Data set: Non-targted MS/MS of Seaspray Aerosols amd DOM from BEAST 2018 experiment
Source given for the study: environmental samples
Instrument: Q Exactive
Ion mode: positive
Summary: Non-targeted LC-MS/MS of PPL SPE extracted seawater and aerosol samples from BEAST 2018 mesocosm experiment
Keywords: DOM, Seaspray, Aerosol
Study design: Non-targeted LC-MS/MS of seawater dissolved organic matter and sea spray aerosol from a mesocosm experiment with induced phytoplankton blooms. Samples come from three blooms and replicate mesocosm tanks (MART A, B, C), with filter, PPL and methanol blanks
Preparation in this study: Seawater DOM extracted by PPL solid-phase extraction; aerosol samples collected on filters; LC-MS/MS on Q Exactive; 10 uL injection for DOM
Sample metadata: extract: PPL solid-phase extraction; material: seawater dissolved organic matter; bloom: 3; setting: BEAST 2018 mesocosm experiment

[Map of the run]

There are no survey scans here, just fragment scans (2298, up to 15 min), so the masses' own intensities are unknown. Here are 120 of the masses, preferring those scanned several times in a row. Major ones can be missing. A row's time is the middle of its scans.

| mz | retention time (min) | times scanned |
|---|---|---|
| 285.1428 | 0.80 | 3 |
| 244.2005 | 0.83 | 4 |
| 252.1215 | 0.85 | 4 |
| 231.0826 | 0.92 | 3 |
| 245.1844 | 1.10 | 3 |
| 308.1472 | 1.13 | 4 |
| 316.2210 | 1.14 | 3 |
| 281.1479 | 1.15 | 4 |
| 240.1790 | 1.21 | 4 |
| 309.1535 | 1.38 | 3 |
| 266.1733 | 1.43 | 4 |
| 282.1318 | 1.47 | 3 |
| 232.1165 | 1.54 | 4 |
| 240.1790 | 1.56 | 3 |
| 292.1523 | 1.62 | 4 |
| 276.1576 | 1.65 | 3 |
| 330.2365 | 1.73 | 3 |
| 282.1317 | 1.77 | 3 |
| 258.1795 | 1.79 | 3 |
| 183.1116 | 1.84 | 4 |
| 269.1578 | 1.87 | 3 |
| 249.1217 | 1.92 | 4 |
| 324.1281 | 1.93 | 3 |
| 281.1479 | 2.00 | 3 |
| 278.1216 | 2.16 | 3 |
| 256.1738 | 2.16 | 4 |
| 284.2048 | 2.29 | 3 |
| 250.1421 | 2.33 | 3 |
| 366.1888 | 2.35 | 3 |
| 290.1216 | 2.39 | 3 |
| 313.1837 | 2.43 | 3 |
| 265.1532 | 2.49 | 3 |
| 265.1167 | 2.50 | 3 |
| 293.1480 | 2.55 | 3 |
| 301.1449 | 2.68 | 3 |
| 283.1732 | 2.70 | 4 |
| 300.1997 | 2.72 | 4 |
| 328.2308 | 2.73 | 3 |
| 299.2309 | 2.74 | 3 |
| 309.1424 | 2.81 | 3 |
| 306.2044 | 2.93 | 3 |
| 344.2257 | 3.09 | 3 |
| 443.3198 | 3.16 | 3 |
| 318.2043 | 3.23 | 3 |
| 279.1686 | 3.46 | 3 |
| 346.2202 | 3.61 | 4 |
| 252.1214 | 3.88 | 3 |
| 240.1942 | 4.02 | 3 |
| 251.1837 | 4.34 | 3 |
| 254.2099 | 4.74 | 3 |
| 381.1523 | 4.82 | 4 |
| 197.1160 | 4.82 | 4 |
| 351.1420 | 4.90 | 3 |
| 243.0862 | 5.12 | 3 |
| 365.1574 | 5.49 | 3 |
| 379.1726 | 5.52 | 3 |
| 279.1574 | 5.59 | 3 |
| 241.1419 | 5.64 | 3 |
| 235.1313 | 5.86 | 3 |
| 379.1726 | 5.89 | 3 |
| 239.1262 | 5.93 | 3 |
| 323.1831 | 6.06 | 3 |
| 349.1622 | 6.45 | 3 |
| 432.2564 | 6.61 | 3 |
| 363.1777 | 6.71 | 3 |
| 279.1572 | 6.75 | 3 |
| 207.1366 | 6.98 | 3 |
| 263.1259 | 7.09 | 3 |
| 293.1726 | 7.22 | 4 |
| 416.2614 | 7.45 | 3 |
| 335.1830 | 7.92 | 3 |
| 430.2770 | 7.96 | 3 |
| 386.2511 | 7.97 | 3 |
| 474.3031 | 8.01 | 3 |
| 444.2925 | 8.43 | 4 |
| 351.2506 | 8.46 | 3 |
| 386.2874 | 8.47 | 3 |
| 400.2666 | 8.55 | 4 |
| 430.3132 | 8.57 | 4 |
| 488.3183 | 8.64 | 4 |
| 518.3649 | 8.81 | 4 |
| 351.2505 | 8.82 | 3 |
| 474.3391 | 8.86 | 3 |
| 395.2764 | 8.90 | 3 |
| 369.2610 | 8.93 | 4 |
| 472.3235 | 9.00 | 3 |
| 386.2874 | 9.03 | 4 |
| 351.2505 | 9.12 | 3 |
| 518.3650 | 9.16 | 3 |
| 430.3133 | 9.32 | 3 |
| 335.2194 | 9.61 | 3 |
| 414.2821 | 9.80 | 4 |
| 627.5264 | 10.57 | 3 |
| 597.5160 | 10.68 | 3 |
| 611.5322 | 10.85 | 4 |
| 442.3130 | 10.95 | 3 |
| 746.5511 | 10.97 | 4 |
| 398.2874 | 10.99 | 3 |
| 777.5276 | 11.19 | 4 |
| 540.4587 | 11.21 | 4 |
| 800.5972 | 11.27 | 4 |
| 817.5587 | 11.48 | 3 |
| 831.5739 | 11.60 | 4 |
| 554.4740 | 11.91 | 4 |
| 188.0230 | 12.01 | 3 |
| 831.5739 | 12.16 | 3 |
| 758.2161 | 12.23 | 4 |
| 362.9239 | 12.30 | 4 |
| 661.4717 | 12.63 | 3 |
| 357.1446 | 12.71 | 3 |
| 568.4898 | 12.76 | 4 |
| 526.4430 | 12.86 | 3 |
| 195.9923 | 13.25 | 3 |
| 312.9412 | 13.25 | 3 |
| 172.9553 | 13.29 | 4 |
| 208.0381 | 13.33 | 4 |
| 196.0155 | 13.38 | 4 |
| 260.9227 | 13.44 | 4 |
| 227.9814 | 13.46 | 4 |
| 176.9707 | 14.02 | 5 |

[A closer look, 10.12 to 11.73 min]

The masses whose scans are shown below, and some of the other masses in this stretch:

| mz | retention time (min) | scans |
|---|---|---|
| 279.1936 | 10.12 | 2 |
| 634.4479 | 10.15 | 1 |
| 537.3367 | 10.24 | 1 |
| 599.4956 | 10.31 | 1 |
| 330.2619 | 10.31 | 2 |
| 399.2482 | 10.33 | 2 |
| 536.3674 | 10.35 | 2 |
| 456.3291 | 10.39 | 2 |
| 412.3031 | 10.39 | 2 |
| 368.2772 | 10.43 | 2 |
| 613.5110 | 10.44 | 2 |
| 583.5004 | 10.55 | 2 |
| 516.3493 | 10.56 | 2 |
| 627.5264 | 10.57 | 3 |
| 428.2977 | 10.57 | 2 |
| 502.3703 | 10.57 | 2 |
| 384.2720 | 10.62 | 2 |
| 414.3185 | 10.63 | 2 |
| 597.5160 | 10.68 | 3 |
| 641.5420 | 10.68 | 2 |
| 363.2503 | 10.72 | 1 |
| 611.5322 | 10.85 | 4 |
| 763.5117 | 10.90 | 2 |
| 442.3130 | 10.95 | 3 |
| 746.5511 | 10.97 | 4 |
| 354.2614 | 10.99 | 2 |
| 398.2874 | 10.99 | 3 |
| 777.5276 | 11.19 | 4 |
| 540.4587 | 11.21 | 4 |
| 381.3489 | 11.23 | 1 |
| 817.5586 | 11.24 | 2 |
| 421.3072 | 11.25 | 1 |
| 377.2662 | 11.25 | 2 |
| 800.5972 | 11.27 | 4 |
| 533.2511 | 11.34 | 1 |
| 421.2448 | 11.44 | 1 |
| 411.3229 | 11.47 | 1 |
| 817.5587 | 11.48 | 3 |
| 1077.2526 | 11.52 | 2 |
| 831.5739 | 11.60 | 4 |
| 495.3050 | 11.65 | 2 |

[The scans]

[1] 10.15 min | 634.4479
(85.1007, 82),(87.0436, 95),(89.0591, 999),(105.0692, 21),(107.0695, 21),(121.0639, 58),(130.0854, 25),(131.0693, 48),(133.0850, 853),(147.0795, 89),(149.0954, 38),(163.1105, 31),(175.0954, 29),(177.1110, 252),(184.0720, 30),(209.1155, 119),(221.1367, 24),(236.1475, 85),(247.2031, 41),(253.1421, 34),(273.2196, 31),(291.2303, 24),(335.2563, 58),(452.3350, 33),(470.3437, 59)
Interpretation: Tentative: Nonoxynol-9 (C33H60O10, [M+NH4]+), CCCCCCCCCc1ccc(OCCOCCOCCOCCOCCOCCOCCOCCOCCO)cc1, or a close isomer.
Peak formulas, by exact mass: 85.1007: C6H13+; 87.0436: C4H7O2+; 89.0591: C4H9O2+; 107.0695: C4H11O3+; 121.0639: C8H9O+; 131.0693: C6H11O3+; 133.0850: C6H13O3+; 147.0795: C10H11O+; 149.0954: C10H13O+; 163.1105: C11H15O+; 175.0954: C8H15O4+; 177.1110: C8H17O4+; 209.1155: C12H17O3+; 221.1367: C10H21O5+; 247.2031: C17H27O+; 273.2196: C19H29O+; 291.2303: C19H31O2+; 335.2563: C21H35O3+

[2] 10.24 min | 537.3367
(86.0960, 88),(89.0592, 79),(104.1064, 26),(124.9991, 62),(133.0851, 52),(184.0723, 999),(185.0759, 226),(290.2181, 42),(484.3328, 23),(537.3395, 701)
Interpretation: Fragments with one fitting formula: 133.0851 C6H13O3+, 89.0592 C4H9O2+, 86.0960 C5H12N+. No confident formula. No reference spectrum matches.

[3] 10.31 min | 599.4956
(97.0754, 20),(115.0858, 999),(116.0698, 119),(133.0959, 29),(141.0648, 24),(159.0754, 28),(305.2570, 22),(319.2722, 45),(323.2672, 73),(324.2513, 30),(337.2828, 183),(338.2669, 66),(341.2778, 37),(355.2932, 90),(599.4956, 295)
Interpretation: Likely formula C34H66N2O6 ([M+H]+, ion C34H67N2O6+). Confidence 0.84.
Peak formulas, by exact mass: 115.0858: C5H11N2O+; 116.0698: C5H10NO2+; 319.2722: C20H35N2O+; 323.2672: C19H35N2O2+; 337.2828: C20H37N2O2+; 338.2669: C20H36NO3+; 355.2932: C20H39N2O3+; 599.4956: C34H67N2O6+ (precursor)

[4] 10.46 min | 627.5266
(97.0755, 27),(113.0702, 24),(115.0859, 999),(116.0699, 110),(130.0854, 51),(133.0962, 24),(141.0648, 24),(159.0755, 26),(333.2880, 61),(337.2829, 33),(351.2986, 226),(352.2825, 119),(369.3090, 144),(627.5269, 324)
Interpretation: Likely formula C36H70N2O6 ([M+H]+, ion C36H71N2O6+). Confidence 0.90.
Peak formulas, by exact mass: 115.0859: C5H11N2O+; 116.0699: C5H10NO2+; 130.0854: C6H12NO2+; 333.2880: C21H37N2O+; 351.2986: C21H39N2O2+; 352.2825: C21H38NO3+; 369.3090: C21H41N2O3+; 627.5269: C36H71N2O6+ (precursor)

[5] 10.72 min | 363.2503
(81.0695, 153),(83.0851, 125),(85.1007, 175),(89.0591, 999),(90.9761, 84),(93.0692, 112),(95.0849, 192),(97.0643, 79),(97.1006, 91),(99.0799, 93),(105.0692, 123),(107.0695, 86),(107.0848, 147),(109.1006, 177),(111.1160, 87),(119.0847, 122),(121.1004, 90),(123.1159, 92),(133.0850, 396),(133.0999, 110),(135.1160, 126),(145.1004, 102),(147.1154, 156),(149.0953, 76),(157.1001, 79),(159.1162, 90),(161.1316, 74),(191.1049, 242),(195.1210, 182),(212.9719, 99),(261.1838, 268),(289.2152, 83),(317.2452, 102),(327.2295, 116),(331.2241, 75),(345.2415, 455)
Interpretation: Neutral losses: 2 H2O to 327.2295, CH2O2 to 317.2452. Fragments with one fitting formula: 161.1316 C12H17+, 159.1162 C12H15+, 157.1001 C12H13+, 149.0953 C10H13O+, 147.1154 C11H15+, 145.1004 C11H13+, 135.1160 C10H15+, 133.0999 C10H13+, 133.0850 C6H13O3+, 123.1159 C9H15+, 121.1004 C9H13+, 119.0847 C9H11+, 111.1160 C8H15+, 109.1006 C8H13+, 107.0848 C8H11+, 107.0695 C4H11O3+, 105.0692 C8H9+, 99.0799 C6H11O+, 97.1006 C7H13+, 97.0643 C6H9O+, 95.0849 C7H11+, 93.0692 C7H9+, 89.0591 C4H9O2+, 85.1007 C6H13+, 83.0851 C6H11+, 81.0695 C6H9+. Possible markers: 133.0850 (polyethylene glycol unit), 89.0591 (polyethylene glycol unit). No confident formula. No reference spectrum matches.

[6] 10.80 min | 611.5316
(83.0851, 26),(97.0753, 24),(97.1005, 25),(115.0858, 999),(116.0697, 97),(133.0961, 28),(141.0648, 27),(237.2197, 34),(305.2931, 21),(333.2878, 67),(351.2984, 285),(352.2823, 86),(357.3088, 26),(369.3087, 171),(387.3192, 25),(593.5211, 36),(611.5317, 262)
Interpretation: Likely formula C36H70N2O5 ([M+H]+, ion C36H71N2O5+). Confidence 0.98. Likely class: Carboxylic acids and derivatives.
Peak formulas, by exact mass: 115.0858: C5H11N2O+; 116.0697: C5H10NO2+; 333.2878: C21H37N2O+; 351.2984: C21H39N2O2+; 352.2823: C21H38NO3+; 369.3087: C21H41N2O3+; 611.5317: C36H71N2O5+ (precursor)
Candidates for C36H70N2O5 [M+H]+, with the chance of each: CCCCCCCCCCCCCC(CC(=O)NC(CCCN)C(=O)O)OC(=O)CCCCCCCCCCCC(C)C (in silico): 0.08; CCCCCCCCCCCCCCC(=O)OC(CCCCCCCCCCCCC)CC(=O)NC(CCCN)C(=O)O (in silico): 0.03; CC(C)CCCCCCCCCCCC(=O)OC(CCCCCCCCCCC(C)C)CC(=O)NC(CCCN)C(=O)O (in silico): 0.03; not listed: 0.86

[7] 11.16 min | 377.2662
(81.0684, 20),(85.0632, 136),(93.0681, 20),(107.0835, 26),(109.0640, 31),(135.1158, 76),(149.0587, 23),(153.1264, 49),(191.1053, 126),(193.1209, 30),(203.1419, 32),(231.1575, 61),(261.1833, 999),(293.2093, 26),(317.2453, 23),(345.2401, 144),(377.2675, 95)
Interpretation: Likely formula C23H36O4 ([M+H]+, ion C23H37O4+). Confidence 0.90.
Peak formulas, by exact mass: 135.1158: C10H15+; 153.1264: C10H17O+; 191.1053: C12H15O2+; 231.1575: C12H23O4+; 261.1833: C17H25O2+; 345.2401: C22H33O3+; 377.2675: C23H37O4+ (precursor)

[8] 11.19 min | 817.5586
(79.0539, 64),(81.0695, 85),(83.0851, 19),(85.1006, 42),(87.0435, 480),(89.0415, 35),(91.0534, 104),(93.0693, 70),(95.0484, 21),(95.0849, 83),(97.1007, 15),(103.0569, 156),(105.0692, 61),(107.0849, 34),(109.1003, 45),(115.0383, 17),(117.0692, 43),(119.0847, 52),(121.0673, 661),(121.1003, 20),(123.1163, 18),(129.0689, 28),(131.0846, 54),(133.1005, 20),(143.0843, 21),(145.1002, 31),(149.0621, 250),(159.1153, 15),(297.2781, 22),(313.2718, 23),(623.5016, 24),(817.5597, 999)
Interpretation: Fragments with one fitting formula: 131.0846 C10H11+, 119.0847 C9H11+, 117.0692 C9H9+, 109.1003 C8H13+, 107.0849 C8H11+, 105.0692 C8H9+, 95.0849 C7H11+, 93.0693 C7H9+, 91.0534 C7H7+, 87.0435 C4H7O2+, 85.1006 C6H13+, 81.0695 C6H9+, 79.0539 C6H7+. Possible markers: 91.0534 (benzyl or tropylium). No confident formula. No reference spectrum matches.

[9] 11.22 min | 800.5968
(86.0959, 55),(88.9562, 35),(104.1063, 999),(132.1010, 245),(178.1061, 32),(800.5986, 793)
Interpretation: Best ion formula, uncertain: C48H82NO8+.
Peak formulas, by exact mass: 86.0959: C5H12N+; 104.1063: C5H14NO+; 132.1010: C6H14NO2+; 800.5986: C48H82NO8+ (precursor)

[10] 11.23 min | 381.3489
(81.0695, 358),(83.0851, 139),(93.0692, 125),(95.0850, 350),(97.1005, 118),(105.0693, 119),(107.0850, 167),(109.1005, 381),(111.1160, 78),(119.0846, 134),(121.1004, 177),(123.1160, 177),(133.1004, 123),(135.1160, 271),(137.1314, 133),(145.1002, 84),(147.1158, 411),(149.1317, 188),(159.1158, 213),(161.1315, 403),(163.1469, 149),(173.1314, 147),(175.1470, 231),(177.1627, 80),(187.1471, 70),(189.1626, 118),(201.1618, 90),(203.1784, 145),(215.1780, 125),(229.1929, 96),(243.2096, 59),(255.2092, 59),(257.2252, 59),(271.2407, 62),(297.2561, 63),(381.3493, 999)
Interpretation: Ion formula C28H45+; adduct and structure open. Confidence 0.98.
Peak formulas, by exact mass: 81.0695: C6H9+; 83.0851: C6H11+; 93.0692: C7H9+; 95.0850: C7H11+; 97.1005: C7H13+; 105.0693: C8H9+; 107.0850: C8H11+; 109.1005: C8H13+; 111.1160: C8H15+; 119.0846: C9H11+; 121.1004: C9H13+; 123.1160: C9H15+; 133.1004: C10H13+; 135.1160: C10H15+; 137.1314: C10H17+; 145.1002: C11H13+; 147.1158: C11H15+; 149.1317: C11H17+; 159.1158: C12H15+; 161.1315: C12H17+; 163.1469: C12H19+; 173.1314: C13H17+; 175.1470: C13H19+; 177.1627: C13H21+; 187.1471: C14H19+; 189.1626: C14H21+; 201.1618: C15H21+; 203.1784: C15H23+; 215.1780: C16H23+; 229.1929: C17H25+; 243.2096: C18H27+; 255.2092: C19H27+; 257.2252: C19H29+; 271.2407: C20H31+; 297.2561: C22H33+; 381.3493: C28H45+ (precursor)

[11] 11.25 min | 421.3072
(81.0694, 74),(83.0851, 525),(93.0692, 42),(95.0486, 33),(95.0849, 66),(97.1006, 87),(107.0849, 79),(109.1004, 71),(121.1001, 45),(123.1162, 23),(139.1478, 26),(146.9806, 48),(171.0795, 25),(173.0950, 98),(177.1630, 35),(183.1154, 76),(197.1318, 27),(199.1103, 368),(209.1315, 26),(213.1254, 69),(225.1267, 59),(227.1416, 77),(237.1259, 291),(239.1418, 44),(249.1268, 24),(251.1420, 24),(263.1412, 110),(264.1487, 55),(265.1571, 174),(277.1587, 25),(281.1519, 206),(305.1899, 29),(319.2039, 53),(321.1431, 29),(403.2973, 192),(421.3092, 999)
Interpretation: Ion formula C29H41O2+; adduct and structure open. Confidence 0.94.
Peak formulas, by exact mass: 81.0694: C6H9+; 83.0851: C6H11+; 93.0692: C7H9+; 95.0486: C6H7O+; 95.0849: C7H11+; 97.1006: C7H13+; 107.0849: C8H11+; 109.1004: C8H13+; 121.1001: C9H13+; 123.1162: C9H15+; 139.1478: C10H19+; 171.0795: C12H11O+; 173.0950: C12H13O+; 177.1630: C13H21+; 183.1154: C14H15+; 197.1318: C15H17+; 199.1103: C14H15O+; 209.1315: C16H17+; 213.1254: C15H17O+; 225.1267: C16H17O+; 227.1416: C16H19O+; 237.1259: C17H17O+; 239.1418: C17H19O+; 251.1420: C18H19O+; 263.1412: C19H19O+; 264.1487: C19H20O+•; 265.1571: C19H21O+; 281.1519: C19H21O2+; 319.2039: C23H27O+; 403.2973: C29H39O+; 421.3092: C29H41O2+ (precursor)

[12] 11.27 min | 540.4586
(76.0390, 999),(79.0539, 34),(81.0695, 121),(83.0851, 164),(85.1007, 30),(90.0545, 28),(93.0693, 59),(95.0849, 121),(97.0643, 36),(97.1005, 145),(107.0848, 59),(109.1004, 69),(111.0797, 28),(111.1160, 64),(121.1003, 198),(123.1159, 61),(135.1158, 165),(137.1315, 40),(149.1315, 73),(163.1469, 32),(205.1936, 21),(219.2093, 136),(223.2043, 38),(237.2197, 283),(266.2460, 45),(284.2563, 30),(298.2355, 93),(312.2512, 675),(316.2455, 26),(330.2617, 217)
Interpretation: Ion formula C32H62NO5+; adduct and structure open. Confidence 1.00.
Peak formulas, by exact mass: 76.0390: C2H6NO2+; 81.0695: C6H9+; 83.0851: C6H11+; 93.0693: C7H9+; 95.0849: C7H11+; 97.1005: C7H13+; 107.0848: C8H11+; 109.1004: C8H13+; 111.1160: C8H15+; 121.1003: C9H13+; 123.1159: C9H15+; 135.1158: C10H15+; 149.1315: C11H17+; 219.2093: C16H27+; 237.2197: C16H29O+; 266.2460: C17H32NO+; 298.2355: C17H32NO3+; 312.2512: C18H34NO3+; 330.2617: C18H36NO4+

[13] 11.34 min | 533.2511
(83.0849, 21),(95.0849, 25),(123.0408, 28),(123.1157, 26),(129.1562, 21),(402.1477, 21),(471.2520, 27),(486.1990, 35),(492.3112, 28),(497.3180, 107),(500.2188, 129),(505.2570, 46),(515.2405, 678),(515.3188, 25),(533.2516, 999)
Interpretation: Likely formula C33H32N4O3 ([M+H]+, ion C33H33N4O3+). Confidence 0.77. Likely class: Tetrapyrroles and derivatives.
Peak formulas, by exact mass: 471.2520: C32H31N4+; 500.2188: C32H28N4O2+•; 505.2570: C32H33N4O2+; 515.2405: C33H31N4O2+; 533.2516: C33H33N4O3+ (precursor)

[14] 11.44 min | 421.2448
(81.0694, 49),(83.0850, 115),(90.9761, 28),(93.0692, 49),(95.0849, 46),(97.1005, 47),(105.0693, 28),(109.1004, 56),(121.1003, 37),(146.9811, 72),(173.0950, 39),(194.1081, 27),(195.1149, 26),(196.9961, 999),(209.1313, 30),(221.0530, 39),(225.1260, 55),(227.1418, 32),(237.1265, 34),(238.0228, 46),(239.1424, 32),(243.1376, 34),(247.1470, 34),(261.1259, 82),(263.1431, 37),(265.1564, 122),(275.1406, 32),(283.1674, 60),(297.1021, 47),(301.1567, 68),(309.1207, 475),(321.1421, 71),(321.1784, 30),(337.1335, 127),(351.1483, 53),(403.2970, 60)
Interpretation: Likely formula C22H39O4P ([M+Na]+, ion C22H39NaO4P+). Another ion of the same compound would help confirm this. Confidence 0.91.
Peak formulas, by exact mass: 81.0694: C6H9+; 83.0850: C6H11+; 93.0692: C7H9+; 95.0849: C7H11+; 97.1005: C7H13+; 109.1004: C8H13+; 146.9811: C2H5NaO4P+; 196.9961: C6H7NaO4P+; 225.1260: C16H17O+; 309.1207: C14H23NaO4P+

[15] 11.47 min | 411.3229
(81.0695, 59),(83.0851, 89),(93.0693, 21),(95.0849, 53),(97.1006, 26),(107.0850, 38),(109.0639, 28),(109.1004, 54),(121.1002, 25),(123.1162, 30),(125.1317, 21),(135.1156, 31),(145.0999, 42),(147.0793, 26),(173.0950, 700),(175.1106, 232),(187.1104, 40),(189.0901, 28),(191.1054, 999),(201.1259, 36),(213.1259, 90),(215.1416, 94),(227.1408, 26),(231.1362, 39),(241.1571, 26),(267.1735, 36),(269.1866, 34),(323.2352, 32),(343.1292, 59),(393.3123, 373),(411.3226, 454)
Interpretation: Ion formula C28H43O2+; adduct and structure open. Confidence 1.00. Likely class: Steroids and steroid derivatives.
Peak formulas, by exact mass: 81.0695: C6H9+; 83.0851: C6H11+; 95.0849: C7H11+; 109.1004: C8H13+; 145.0999: C11H13+; 173.0950: C12H13O+; 175.1106: C12H15O+; 191.1054: C12H15O2+; 213.1259: C15H17O+; 215.1416: C15H19O+; 393.3123: C28H41O+; 411.3226: C28H43O2+ (precursor)

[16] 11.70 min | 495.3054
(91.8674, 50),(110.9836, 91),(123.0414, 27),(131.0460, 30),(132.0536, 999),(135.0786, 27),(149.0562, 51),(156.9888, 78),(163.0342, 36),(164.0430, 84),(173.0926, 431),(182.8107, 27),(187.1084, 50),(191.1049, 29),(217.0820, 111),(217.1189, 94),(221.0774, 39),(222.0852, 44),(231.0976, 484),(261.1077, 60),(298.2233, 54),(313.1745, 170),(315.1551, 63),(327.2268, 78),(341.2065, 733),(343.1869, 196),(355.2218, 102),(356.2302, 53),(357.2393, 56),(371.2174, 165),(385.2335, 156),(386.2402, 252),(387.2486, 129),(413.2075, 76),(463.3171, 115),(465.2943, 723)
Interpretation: Likely formula C29H44O5 ([M+Na]+, ion C29H44NaO5+). Confidence 0.91.
Peak formulas, by exact mass: 149.0562: C7H10NaO2+; 173.0926: C10H14NaO+; 187.1084: C11H16NaO+; 217.0820: C11H14NaO3+; 217.1189: C12H18NaO2+; 231.0976: C12H16NaO3+; 261.1077: C13H18NaO4+; 313.1745: C18H26NaO3+; 315.1551: C17H24NaO4+; 327.2268: C20H32NaO2+; 341.2065: C20H30NaO3+; 355.2218: C21H32NaO3+; 357.2393: C23H33O3+; 371.2174: C21H32NaO4+; 385.2335: C22H34NaO4+; 386.2402: C22H35NaO4+•; 387.2486: C22H36NaO4+; 465.2943: C28H42NaO4+

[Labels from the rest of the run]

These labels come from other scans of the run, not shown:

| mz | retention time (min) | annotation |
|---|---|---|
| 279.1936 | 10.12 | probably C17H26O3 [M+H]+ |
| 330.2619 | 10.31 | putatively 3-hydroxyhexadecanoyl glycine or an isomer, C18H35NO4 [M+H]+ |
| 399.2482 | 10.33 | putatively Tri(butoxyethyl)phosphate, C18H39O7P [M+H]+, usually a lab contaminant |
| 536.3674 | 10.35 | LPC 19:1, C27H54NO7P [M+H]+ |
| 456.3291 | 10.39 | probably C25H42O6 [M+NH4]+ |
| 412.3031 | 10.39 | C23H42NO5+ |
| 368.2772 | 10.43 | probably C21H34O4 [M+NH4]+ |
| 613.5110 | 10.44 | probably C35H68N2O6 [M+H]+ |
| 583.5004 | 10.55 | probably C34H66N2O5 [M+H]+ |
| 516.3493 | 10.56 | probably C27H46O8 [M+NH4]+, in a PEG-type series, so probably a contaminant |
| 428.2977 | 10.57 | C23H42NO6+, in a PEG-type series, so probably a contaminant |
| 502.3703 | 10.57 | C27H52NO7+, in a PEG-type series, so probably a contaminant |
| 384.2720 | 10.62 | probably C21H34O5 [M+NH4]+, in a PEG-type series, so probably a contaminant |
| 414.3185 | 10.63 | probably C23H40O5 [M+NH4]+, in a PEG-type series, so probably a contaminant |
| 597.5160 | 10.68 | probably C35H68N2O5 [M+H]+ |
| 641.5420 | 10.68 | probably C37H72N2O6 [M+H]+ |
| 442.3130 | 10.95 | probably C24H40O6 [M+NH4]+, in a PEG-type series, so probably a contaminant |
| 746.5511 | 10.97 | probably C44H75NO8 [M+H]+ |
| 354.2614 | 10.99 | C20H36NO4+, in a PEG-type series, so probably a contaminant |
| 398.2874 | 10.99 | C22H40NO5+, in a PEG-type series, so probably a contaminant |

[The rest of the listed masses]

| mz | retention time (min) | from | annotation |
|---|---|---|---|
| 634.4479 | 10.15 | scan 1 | tentatively Nonoxynol-9 or an isomer, C33H60O10 [M+NH4]+, usually a lab contaminant |
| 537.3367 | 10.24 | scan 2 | unlabelled |
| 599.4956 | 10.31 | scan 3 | probably C34H66N2O6 [M+H]+ |
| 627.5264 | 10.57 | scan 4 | probably C36H70N2O6 [M+H]+ |
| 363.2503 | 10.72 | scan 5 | unlabelled |
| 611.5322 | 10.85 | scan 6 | probably C36H70N2O5 [M+H]+ |
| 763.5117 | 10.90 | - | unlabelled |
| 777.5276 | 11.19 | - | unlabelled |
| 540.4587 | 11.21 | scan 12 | C32H62NO5+ |
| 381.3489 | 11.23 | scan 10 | C28H45+ |
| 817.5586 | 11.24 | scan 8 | unlabelled |
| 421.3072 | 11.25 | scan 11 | C29H41O2+ |
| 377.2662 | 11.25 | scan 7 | probably C23H36O4 [M+H]+ |
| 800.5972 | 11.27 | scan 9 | tentatively C48H82NO8+ |
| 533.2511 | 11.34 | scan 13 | probably C33H32N4O3 [M+H]+ |
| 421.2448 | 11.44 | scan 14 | probably C22H39O4P [M+Na]+ |
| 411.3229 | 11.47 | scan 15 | C28H43O2+ |
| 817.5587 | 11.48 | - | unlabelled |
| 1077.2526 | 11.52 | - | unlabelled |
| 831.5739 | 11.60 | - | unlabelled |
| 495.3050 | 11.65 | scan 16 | probably C29H44O5 [M+Na]+ |